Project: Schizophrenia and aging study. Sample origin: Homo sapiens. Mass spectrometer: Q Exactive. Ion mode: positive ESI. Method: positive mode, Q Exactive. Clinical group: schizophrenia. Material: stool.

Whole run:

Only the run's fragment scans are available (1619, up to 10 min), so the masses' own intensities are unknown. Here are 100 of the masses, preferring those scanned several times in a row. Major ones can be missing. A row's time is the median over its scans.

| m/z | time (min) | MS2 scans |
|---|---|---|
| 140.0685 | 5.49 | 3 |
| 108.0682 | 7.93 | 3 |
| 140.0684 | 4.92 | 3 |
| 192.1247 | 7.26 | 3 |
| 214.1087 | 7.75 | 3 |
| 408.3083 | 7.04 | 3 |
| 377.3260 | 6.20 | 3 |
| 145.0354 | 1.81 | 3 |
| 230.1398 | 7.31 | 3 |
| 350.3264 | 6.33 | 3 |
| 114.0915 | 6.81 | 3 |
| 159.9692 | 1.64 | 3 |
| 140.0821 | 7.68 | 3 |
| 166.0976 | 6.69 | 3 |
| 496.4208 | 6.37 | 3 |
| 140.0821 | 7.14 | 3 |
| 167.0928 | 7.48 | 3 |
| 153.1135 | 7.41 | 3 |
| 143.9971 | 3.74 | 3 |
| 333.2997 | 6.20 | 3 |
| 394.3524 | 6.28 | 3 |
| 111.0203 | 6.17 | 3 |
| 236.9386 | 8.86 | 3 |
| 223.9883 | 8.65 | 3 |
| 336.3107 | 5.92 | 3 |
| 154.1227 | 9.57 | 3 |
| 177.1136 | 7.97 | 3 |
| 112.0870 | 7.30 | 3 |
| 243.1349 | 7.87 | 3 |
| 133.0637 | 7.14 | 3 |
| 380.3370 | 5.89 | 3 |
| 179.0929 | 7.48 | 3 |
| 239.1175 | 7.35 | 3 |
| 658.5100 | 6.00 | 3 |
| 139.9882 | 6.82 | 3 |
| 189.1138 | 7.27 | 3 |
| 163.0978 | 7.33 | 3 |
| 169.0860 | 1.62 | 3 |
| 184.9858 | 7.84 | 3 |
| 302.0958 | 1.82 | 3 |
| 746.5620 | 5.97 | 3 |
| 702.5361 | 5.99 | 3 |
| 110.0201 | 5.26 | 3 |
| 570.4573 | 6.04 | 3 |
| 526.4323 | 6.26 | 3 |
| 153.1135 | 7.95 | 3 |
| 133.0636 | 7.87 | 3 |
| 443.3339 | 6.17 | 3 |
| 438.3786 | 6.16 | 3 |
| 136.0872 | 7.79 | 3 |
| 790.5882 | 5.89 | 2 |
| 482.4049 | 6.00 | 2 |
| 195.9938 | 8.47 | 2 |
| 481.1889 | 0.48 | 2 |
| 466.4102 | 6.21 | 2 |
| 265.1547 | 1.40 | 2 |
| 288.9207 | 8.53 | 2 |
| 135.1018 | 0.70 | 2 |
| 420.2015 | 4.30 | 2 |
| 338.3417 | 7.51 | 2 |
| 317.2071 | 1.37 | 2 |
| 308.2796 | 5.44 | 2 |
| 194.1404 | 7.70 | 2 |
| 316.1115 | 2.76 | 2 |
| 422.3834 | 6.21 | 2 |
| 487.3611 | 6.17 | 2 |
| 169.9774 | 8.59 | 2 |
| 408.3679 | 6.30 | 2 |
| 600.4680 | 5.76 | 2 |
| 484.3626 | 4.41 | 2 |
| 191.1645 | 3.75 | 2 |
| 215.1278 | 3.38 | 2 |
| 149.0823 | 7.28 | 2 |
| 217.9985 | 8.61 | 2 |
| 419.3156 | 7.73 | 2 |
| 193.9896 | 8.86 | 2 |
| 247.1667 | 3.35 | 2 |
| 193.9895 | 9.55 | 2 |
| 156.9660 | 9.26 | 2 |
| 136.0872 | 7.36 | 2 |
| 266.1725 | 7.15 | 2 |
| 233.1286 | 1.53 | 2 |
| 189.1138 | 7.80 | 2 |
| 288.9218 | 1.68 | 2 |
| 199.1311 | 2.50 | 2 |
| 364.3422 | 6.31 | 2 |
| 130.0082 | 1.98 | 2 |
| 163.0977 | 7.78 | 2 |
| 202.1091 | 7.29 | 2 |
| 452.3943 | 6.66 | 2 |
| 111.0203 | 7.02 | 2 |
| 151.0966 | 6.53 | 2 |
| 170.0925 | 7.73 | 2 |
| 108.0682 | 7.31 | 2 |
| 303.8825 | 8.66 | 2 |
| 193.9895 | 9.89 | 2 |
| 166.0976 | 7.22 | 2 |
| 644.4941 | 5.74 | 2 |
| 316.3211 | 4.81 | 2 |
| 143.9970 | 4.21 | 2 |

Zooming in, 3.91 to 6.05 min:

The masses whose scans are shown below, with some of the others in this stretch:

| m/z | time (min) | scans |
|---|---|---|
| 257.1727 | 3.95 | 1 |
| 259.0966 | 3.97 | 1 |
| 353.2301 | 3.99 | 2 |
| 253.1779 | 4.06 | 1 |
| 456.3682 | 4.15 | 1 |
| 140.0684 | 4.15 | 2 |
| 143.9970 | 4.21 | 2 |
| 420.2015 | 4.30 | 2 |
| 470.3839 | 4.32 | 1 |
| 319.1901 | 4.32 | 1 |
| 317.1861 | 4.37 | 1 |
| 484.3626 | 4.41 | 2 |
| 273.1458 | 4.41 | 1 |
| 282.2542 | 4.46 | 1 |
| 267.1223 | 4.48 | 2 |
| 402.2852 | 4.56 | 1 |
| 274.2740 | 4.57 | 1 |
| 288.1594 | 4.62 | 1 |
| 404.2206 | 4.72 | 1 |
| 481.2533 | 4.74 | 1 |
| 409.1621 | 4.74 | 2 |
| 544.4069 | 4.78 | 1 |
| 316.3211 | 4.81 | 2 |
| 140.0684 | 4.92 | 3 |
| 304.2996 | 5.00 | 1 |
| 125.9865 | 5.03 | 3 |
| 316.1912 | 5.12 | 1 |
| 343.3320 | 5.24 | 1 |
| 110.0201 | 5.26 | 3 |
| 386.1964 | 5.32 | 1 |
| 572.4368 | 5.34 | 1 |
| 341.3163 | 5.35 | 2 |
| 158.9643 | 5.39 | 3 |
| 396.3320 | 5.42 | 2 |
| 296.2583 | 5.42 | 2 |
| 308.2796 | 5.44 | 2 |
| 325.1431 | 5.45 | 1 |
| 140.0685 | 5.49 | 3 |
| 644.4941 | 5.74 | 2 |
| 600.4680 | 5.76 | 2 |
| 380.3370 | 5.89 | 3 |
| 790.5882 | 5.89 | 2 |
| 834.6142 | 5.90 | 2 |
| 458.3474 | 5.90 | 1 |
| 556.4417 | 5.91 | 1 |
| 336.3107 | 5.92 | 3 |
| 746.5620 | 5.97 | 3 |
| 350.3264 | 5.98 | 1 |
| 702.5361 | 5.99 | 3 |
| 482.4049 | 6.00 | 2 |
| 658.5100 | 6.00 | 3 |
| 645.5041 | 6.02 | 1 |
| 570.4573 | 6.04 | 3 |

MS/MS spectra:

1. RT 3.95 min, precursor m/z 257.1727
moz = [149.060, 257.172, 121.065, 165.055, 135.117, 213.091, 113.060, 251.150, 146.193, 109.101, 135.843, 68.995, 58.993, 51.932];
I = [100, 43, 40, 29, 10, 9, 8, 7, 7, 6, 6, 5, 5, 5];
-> Ion formula C12H26NaO4+; adduct and structure open. This ion alone may not settle the call. Some main peaks are unassigned, so the spectrum may be mixed.

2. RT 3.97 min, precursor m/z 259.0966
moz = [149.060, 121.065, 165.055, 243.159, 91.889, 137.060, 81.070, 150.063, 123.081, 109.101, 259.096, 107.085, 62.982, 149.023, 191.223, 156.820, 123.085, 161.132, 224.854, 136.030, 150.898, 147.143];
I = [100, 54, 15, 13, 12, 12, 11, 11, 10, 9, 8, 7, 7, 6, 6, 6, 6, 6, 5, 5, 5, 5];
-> [M+H]+ of C15H14O4; best candidate, uncertain: O-Desmethylangolensin, CC(C(=O)c1ccc(O)cc1O)c1ccc(O)cc1.
Peaks:
m/z 81.070 C6H9+
m/z 107.085 C8H11+
m/z 121.065 C8H9O+
m/z 123.081 C8H11O+
m/z 137.060 C8H9O2+
m/z 149.023 C8H5O3+
m/z 149.060 C9H9O2+
m/z 165.055 C9H9O3+
m/z 259.096 precursor
Ranked candidates for C15H14O4 [M+H]+:
O-Desmethylangolensin, CC(C(=O)c1ccc(O)cc1O)c1ccc(O)cc1 0.56
not listed 0.44

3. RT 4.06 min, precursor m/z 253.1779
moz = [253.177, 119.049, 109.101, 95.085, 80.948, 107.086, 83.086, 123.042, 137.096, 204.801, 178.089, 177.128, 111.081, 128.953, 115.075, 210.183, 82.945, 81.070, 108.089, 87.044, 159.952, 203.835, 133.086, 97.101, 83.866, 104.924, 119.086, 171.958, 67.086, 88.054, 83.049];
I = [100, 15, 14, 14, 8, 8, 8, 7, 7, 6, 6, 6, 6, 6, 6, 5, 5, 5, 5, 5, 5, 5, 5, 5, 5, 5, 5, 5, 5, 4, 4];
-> Ion C13H26NaO3+, likely [M+Na]+ of C13H26O3; structure open. This ion alone may not settle the call.
Peaks:
m/z 81.070 C6H9+
m/z 83.049 C5H7O+
m/z 83.086 C6H11+
m/z 87.044 C4H7O2+
m/z 95.085 C7H11+
m/z 97.101 C7H13+
m/z 107.086 C8H11+
m/z 109.101 C8H13+
m/z 111.081 C7H11O+
m/z 115.075 C6H11O2+
m/z 119.086 C9H11+
m/z 123.042 C5H8NaO2+
m/z 137.096 C9H13O+
m/z 253.177 precursor

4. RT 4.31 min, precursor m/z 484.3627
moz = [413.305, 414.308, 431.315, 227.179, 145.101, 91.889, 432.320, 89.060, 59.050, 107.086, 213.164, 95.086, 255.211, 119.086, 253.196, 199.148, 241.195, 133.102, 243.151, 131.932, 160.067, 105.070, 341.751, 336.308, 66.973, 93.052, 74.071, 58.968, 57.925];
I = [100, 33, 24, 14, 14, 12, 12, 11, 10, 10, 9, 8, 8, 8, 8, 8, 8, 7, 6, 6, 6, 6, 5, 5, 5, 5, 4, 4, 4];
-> Ion C27H50NO6+, likely [M+NH4]+ of C27H46O6; structure open. Class: Steroids and steroid derivatives.
Peaks:
m/z 59.050 C3H7O+
m/z 95.086 C7H11+
m/z 105.070 C8H9+
m/z 107.086 C8H11+
m/z 119.086 C9H11+
m/z 133.102 C10H13+
m/z 145.101 C11H13+
m/z 199.148 C15H19+
m/z 213.164 C16H21+
m/z 227.179 C17H23+
m/z 241.195 C18H25+
m/z 253.196 C19H25+
m/z 255.211 C19H27+
m/z 413.305 C27H41O3+
m/z 431.315 C27H43O4+
Ranked candidates for C27H46O6 [M+NH4]+:
CC(CCC(O)C(C)C(=O)O)C1CCC2C3C(O)CC4CC(O)CCC4(C)C3CC(O)C12C 0.13
CC(CCCC(C)(O)C(=O)O)C1CCC2C3C(O)CC4CC(O)CCC4(C)C3CC(O)C12C 0.11
CC(CCC(O)C(C)C(=O)O)C1C(O)CC2C3C(O)CC4CC(O)CCC4(C)C3CCC21C 0.03
not listed 0.73

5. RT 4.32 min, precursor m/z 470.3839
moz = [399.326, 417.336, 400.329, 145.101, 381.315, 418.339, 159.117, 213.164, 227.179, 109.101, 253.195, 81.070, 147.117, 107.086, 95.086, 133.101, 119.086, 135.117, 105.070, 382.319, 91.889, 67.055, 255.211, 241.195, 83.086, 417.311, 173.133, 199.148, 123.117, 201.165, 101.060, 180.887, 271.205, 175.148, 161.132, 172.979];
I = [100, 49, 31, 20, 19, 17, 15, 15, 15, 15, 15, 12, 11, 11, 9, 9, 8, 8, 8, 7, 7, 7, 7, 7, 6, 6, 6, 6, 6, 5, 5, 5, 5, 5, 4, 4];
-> Ion C27H52NO5+, likely [M+NH4]+ of C27H48O5; structure open.
Peaks:
m/z 67.055 C5H7+
m/z 81.070 C6H9+
m/z 83.086 C6H11+
m/z 95.086 C7H11+
m/z 101.060 C5H9O2+
m/z 105.070 C8H9+
m/z 107.086 C8H11+
m/z 109.101 C8H13+
m/z 119.086 C9H11+
m/z 123.117 C9H15+
m/z 133.101 C10H13+
m/z 135.117 C10H15+
m/z 145.101 C11H13+
m/z 147.117 C11H15+
m/z 159.117 C12H15+
m/z 161.132 C12H17+
m/z 173.133 C13H17+
m/z 175.148 C13H19+
m/z 199.148 C15H19+
m/z 201.165 C15H21+
m/z 213.164 C16H21+
m/z 227.179 C17H23+
m/z 241.195 C18H25+
m/z 253.195 C19H25+
m/z 255.211 C19H27+
m/z 381.315 C27H41O+
m/z 399.326 C27H43O2+
m/z 417.336 C27H45O3+
Ranked candidates for C27H48O5 [M+NH4]+:
5beta-Bufol, CC(CCCC(C)(O)CO)C1CCC2C3C(O)CC4CC(O)CCC4(C)C3CC(O)C12C 0.14
5b-Cholestane-3a,7a,12a,24,25-pentol, CC(CCC(O)C(C)(C)O)C1CCC2C3C(O)CC4CC(O)CCC4(C)C3CC(O)C12C 0.08
5b-Cholestane-3a,7a,12a,23R,25-pentol, CC(CC(O)CC(C)(C)O)C1CCC2C3C(O)CC4CC(O)CCC4(C)C3CC(O)C12C 0.05
5beta-cholestane-3alpha,7alpha,12alpha,24,26-pentol, CC(CO)C(O)CCC(C)C1CCC2C3C(O)CC4CC(O)CCC4(C)C3CC(O)C12C 0.04
not listed 0.69

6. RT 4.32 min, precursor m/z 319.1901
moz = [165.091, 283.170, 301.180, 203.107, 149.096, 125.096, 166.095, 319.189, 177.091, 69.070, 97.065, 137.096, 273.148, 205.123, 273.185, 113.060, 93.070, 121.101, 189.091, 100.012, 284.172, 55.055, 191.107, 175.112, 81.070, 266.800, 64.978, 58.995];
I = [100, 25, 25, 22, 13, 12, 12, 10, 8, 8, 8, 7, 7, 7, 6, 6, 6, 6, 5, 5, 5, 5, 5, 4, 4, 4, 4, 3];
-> Ion formula C19H27O4+; adduct and structure open.
Peaks:
m/z 55.055 C4H7+
m/z 69.070 C5H9+
m/z 81.070 C6H9+
m/z 93.070 C7H9+
m/z 97.065 C6H9O+
m/z 113.060 C6H9O2+
m/z 121.101 C9H13+
m/z 125.096 C8H13O+
m/z 137.096 C9H13O+
m/z 149.096 C10H13O+
m/z 165.091 C10H13O2+
m/z 175.112 C12H15O+
m/z 177.091 C11H13O2+
m/z 189.091 C12H13O2+
m/z 191.107 C12H15O2+
m/z 203.107 C13H15O2+
m/z 205.123 C13H17O2+
m/z 273.148 C17H21O3+
m/z 273.185 C18H25O2+
m/z 283.170 C19H23O2+
m/z 301.180 C19H25O3+
m/z 319.189 precursor

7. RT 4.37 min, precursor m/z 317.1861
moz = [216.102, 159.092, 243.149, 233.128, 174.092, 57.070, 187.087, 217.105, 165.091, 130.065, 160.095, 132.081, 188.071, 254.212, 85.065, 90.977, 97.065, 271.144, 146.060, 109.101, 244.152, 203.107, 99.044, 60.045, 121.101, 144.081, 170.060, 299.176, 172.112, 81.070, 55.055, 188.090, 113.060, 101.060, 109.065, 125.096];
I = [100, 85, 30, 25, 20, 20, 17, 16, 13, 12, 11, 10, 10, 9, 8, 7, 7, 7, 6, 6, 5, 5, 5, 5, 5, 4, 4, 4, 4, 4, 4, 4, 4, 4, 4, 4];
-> Ion C18H25N2O3+, likely [M+H]+ of C18H24N2O3; structure open.
Peaks:
m/z 55.055 C4H7+
m/z 57.070 C4H9+
m/z 60.045 C2H6NO+
m/z 81.070 C6H9+
m/z 85.065 C5H9O+
m/z 97.065 C6H9O+
m/z 99.044 C5H7O2+
m/z 109.101 C8H13+
m/z 121.101 C9H13+
m/z 130.065 C9H8N+
m/z 132.081 C9H10N+
m/z 144.081 C10H10N+
m/z 146.060 C9H8NO+
m/z 159.092 C10H11N2+
m/z 165.091 C10H13O2+
m/z 170.060 C11H8NO+
m/z 172.112 C12H14N+
m/z 174.092 C11H12NO+
m/z 187.087 C11H11N2O+
m/z 188.071 C11H10NO2+
m/z 203.107 C13H15O2+
m/z 216.102 C13H14NO2+
m/z 233.128 C13H17N2O2+
m/z 243.149 C15H19N2O+
m/z 271.144 C16H19N2O2+
m/z 299.176 C18H23N2O2+
Ranked candidates for C18H24N2O3 [M+H]+:
CCCCC(=O)NC(Cc1c[nH]c2ccccc12)C(=O)OCC (in silico) 0.09
CCOC(=O)C(Cc1c[nH]c2ccccc12)NC(=O)CC(C)C (in silico) 0.07
not listed 0.84

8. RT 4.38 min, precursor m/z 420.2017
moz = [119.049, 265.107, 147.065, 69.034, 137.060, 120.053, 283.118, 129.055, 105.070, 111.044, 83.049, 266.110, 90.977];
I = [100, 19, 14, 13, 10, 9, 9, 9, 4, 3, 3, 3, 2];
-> Ion C22H30NO7+, likely [M+NH4]+ of C22H26O7; structure open.
Peaks:
m/z 69.034 C4H5O+
m/z 119.049 C8H7O+
m/z 129.055 C6H9O3+
m/z 137.060 C8H9O2+
m/z 147.065 C6H11O4+
m/z 265.107 C14H17O5+
m/z 283.118 C14H19O6+

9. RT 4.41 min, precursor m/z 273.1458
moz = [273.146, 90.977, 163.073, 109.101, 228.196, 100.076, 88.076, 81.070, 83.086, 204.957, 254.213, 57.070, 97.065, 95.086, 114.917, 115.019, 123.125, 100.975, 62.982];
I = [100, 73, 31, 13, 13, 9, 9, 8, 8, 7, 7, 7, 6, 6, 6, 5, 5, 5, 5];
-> Ion formula C15H22NaO3+; adduct and structure open. This ion alone may not settle the call.

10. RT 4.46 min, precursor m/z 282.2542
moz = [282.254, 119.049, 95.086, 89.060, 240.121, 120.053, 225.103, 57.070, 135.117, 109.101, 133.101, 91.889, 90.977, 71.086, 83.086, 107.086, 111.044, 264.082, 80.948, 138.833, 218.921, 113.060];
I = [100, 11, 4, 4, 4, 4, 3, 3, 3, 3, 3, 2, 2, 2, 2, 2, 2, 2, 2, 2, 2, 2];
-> Small ions: 109.101 C8H13+, 107.086 C8H11+, 95.086 C7H11+, 83.086 C6H11+, 71.086 C5H11+, 57.070 C4H9+.

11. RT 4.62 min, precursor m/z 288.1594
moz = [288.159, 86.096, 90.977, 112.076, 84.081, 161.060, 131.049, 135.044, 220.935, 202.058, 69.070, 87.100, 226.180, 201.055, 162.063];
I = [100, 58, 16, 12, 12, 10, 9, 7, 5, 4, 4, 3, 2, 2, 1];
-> [M+H]+ of C17H21NO3; a weak lead is Piperanine, O=C(C=CCCc1ccc2c(c1)OCO2)N1CCCCC1 or something close to it. Class: Benzodioxoles.
Peaks:
m/z 69.070 C5H9+
m/z 84.081 C5H10N+
m/z 86.096 C5H12N+
m/z 112.076 C6H10NO+
m/z 131.049 C9H7O+
m/z 135.044 C8H7O2+
m/z 161.060 C10H9O2+
m/z 288.159 precursor

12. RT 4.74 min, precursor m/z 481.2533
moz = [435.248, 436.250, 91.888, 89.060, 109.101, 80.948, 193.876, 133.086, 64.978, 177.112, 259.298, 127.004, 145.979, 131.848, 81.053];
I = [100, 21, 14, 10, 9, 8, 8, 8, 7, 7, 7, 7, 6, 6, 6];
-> Ranked ion formulas (unconfirmed): C24H37N2O8+, score 0.24. Neutral losses: CH2O2 to 435.248. Small ions: 133.086 C6H13O3+, 109.101 C8H13+, 89.060 C4H9O2+.

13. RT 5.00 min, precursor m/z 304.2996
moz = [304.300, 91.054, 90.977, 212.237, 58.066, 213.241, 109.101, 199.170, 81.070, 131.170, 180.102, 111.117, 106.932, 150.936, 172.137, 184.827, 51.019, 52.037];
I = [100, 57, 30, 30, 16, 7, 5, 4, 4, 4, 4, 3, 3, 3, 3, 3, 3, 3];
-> [M]+ of C21H38N; probably Benzododecinium, CCCCCCCCCCCC[N+](C)(C)Cc1ccccc1 or a near isomer. This scan alone may not settle the call.
Peaks:
m/z 58.066 C3H8N+
m/z 81.070 C6H9+
m/z 91.054 C7H7+
m/z 109.101 C8H13+
m/z 111.117 C8H15+
m/z 212.237 C14H30N+
m/z 304.300 precursor

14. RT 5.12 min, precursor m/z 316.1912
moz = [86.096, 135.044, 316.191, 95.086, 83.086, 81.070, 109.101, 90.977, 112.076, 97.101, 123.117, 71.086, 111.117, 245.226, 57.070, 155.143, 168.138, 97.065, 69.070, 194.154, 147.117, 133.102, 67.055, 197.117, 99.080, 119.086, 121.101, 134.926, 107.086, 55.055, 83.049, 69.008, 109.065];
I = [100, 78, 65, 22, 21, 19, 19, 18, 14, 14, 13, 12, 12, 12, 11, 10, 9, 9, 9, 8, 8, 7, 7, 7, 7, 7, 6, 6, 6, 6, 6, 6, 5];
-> [M+H]+ of C19H25NO3; best candidate, uncertain: piperettine, O=C(CCCCC=Cc1ccc2c(c1)OCO2)N1CCCCC1. This scan alone may not settle the call.
Peaks:
m/z 55.055 C4H7+
m/z 57.070 C4H9+
m/z 67.055 C5H7+
m/z 69.070 C5H9+
m/z 71.086 C5H11+
m/z 81.070 C6H9+
m/z 83.049 C5H7O+
m/z 83.086 C6H11+
m/z 86.096 C5H12N+
m/z 95.086 C7H11+
m/z 97.065 C6H9O+
m/z 97.101 C7H13+
m/z 99.080 C6H11O+
m/z 107.086 C8H11+
m/z 109.065 C7H9O+
m/z 109.101 C8H13+
m/z 111.117 C8H15+
m/z 112.076 C6H10NO+
m/z 119.086 C9H11+
m/z 121.101 C9H13+
m/z 123.117 C9H15+
m/z 133.102 C10H13+
m/z 135.044 C8H7O2+
m/z 147.117 C11H15+
m/z 155.143 C10H19O+
m/z 168.138 C10H18NO+
m/z 194.154 C12H20NO+
m/z 197.117 C11H17O3+
m/z 316.191 precursor
Ranked candidates for C19H25NO3 [M+H]+:
piperettine, O=C(CCCCC=Cc1ccc2c(c1)OCO2)N1CCCCC1 0.50
not listed 0.50

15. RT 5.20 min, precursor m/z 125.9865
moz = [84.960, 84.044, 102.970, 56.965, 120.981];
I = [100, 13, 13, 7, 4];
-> Probably not a sample metabolite as such: calcium adduct ion, CaC3H4NO2+.

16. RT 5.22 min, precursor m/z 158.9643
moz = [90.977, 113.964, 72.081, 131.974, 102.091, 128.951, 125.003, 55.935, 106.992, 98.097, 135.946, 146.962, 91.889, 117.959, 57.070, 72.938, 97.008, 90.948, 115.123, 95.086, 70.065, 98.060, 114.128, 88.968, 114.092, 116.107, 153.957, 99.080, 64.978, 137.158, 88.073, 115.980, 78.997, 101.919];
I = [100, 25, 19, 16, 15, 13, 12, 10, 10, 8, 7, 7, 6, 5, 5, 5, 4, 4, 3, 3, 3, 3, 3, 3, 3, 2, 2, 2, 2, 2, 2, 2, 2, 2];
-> Reads as salt cluster ion. This scan alone may not settle the call.

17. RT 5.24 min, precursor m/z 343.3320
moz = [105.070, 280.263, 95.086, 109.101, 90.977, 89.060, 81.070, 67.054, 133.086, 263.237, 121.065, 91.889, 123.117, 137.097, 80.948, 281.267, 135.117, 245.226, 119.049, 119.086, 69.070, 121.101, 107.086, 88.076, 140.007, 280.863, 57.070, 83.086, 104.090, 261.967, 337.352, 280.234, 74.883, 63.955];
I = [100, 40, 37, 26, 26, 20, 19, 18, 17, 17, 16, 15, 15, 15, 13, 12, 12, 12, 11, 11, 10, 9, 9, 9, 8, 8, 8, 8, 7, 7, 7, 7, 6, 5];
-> Small ions: 137.097 C9H13O+, 135.117 C10H15+, 133.086 C6H13O3+, 123.117 C9H15+, 121.101 C9H13+, 121.065 C8H9O+, 119.086 C9H11+, 109.101 C8H13+, 107.086 C8H11+, 105.070 C8H9+, 95.086 C7H11+, 89.060 C4H9O2+, 88.076 C4H10NO+, 83.086 C6H11+, 81.070 C6H9+, 69.070 C5H9+, 67.054 C5H7+, 57.070 C4H9+. Often a marker: 133.086 (polyethylene glycol unit), 89.060 (polyethylene glycol unit); isomers are possible.

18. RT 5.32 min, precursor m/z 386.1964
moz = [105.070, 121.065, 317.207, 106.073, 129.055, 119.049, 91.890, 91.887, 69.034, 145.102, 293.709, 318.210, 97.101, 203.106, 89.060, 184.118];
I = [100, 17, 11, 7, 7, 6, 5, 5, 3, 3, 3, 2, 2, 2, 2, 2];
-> Ion C22H28NO5+, likely [M+NH4]+ of C22H24O5; structure open. This scan alone may not settle the call.
Peaks:
m/z 105.070 C8H9+
m/z 119.049 C8H7O+
m/z 121.065 C8H9O+
m/z 129.055 C6H9O3+

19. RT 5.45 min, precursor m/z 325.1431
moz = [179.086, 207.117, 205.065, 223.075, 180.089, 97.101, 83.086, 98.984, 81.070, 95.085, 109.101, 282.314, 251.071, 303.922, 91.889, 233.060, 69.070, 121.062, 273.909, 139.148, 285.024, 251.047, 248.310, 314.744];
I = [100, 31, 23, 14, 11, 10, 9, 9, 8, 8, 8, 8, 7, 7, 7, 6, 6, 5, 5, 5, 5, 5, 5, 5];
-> Ion C20H21O4+, likely [M+H]+ of C20H20O4; structure open.
Peaks:
m/z 69.070 C5H9+
m/z 81.070 C6H9+
m/z 83.086 C6H11+
m/z 95.085 C7H11+
m/z 97.101 C7H13+
m/z 109.101 C8H13+
m/z 179.086 C14H11+
m/z 205.065 C15H9O+
m/z 207.117 C16H15+
m/z 223.075 C15H11O2+
m/z 251.071 C16H11O3+
Ranked candidates for C20H20O4 [M+H]+:
CCOC(=O)C1(C(=O)OCC)Cc2ccccc2-c2ccccc21 (in silico) 0.13
ethyl 9-(2-ethoxy-2-oxoethyl)fluorene-9-carboxylate, CCOC(=O)CC1(C(=O)OCC)c2ccccc2-c2ccccc21 0.03
diethyl 9,10-dihydrophenanthrene-2,7-dicarboxylate, CCOC(=O)c1ccc2c(c1)CCc1cc(C(=O)OCC)ccc1-2 0.03
CCOC(=O)C1c2ccccc2-c2ccccc2C1C(=O)OCC (in silico) 0.03
not listed 0.78

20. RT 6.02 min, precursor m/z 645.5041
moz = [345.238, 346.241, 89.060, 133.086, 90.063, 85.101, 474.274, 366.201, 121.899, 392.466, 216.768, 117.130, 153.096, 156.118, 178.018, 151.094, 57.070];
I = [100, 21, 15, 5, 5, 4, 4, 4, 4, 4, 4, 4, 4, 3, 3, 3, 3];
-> Ranked ion formulas (unconfirmed): C35H69N2O8+, score 0.12. Small ions: 133.086 C6H13O3+, 89.060 C4H9O2+.

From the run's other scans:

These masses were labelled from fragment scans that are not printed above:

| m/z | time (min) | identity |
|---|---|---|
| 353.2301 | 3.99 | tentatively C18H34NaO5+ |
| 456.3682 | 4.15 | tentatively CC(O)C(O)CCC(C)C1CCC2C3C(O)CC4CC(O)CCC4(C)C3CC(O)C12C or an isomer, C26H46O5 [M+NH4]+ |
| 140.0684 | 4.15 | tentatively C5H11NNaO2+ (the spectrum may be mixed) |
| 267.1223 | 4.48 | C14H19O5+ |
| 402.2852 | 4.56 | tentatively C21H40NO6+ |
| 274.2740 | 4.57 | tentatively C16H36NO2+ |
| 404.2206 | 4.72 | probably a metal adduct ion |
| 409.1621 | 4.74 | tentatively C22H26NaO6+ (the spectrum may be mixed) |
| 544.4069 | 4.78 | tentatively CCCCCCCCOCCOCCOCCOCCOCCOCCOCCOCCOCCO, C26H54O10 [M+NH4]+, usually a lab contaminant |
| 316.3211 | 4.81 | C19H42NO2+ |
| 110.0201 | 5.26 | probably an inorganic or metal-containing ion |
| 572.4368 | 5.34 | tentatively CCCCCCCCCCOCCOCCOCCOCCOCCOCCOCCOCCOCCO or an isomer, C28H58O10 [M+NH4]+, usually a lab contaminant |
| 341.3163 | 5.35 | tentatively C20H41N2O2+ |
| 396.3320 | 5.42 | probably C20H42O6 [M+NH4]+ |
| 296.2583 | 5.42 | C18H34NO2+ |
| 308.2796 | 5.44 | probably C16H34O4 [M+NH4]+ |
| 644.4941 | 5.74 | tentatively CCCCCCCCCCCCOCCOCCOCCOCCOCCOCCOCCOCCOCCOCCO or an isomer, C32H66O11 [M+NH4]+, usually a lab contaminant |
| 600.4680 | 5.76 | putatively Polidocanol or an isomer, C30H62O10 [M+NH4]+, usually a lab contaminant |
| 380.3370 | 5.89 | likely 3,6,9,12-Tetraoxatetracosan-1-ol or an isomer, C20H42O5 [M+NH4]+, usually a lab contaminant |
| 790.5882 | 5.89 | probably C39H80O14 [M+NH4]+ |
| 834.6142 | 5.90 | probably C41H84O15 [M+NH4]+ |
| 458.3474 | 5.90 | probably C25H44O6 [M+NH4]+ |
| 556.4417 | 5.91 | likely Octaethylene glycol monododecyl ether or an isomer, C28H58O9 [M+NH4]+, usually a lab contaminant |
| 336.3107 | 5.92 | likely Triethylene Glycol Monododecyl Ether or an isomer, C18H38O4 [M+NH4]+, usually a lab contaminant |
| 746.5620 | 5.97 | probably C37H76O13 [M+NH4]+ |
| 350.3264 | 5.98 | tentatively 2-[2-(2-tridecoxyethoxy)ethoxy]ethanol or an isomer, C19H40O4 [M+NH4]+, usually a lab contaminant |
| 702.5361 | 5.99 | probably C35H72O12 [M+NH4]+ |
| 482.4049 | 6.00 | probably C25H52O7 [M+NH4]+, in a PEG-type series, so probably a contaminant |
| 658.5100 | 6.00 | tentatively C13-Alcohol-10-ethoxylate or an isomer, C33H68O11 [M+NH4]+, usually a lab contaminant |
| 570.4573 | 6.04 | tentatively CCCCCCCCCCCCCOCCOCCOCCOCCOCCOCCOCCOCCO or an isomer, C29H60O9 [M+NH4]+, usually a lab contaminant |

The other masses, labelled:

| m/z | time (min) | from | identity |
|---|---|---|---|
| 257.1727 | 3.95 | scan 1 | probably C12H26NaO4+ (the spectrum may be mixed) |
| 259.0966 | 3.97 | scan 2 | tentatively O-Desmethylangolensin, C15H14O4 [M+H]+ |
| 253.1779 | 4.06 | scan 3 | probably C13H26O3 [M+Na]+ |
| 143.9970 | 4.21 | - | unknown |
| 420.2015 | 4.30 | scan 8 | probably C22H26O7 [M+NH4]+ |
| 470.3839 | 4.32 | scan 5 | probably C27H48O5 [M+NH4]+ |
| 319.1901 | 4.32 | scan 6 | C19H27O4+ |
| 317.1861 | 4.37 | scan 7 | probably C18H24N2O3 [M+H]+ |
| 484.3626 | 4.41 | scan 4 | probably C27H46O6 [M+NH4]+ |
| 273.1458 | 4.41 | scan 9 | probably C15H22NaO3+ |
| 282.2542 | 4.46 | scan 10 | unknown |
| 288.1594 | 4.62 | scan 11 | tentatively Piperanine or an isomer, C17H21NO3 [M+H]+ |
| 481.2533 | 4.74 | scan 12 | unknown |
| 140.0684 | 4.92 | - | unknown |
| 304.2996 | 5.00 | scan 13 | likely Benzododecinium or an isomer, C21H38N [M]+, usually a lab contaminant |
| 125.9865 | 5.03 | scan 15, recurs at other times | probably a calcium adduct ion (perhaps background, or a peak's tail) |
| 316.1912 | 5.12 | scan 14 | tentatively piperettine, C19H25NO3 [M+H]+ |
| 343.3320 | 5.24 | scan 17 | unknown |
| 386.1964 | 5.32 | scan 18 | probably C22H24O5 [M+NH4]+ |
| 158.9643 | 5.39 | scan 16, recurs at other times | probably a salt cluster ion (perhaps background, or a peak's tail) |
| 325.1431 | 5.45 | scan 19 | probably C20H20O4 [M+H]+ |
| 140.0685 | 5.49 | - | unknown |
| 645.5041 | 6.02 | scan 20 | unknown |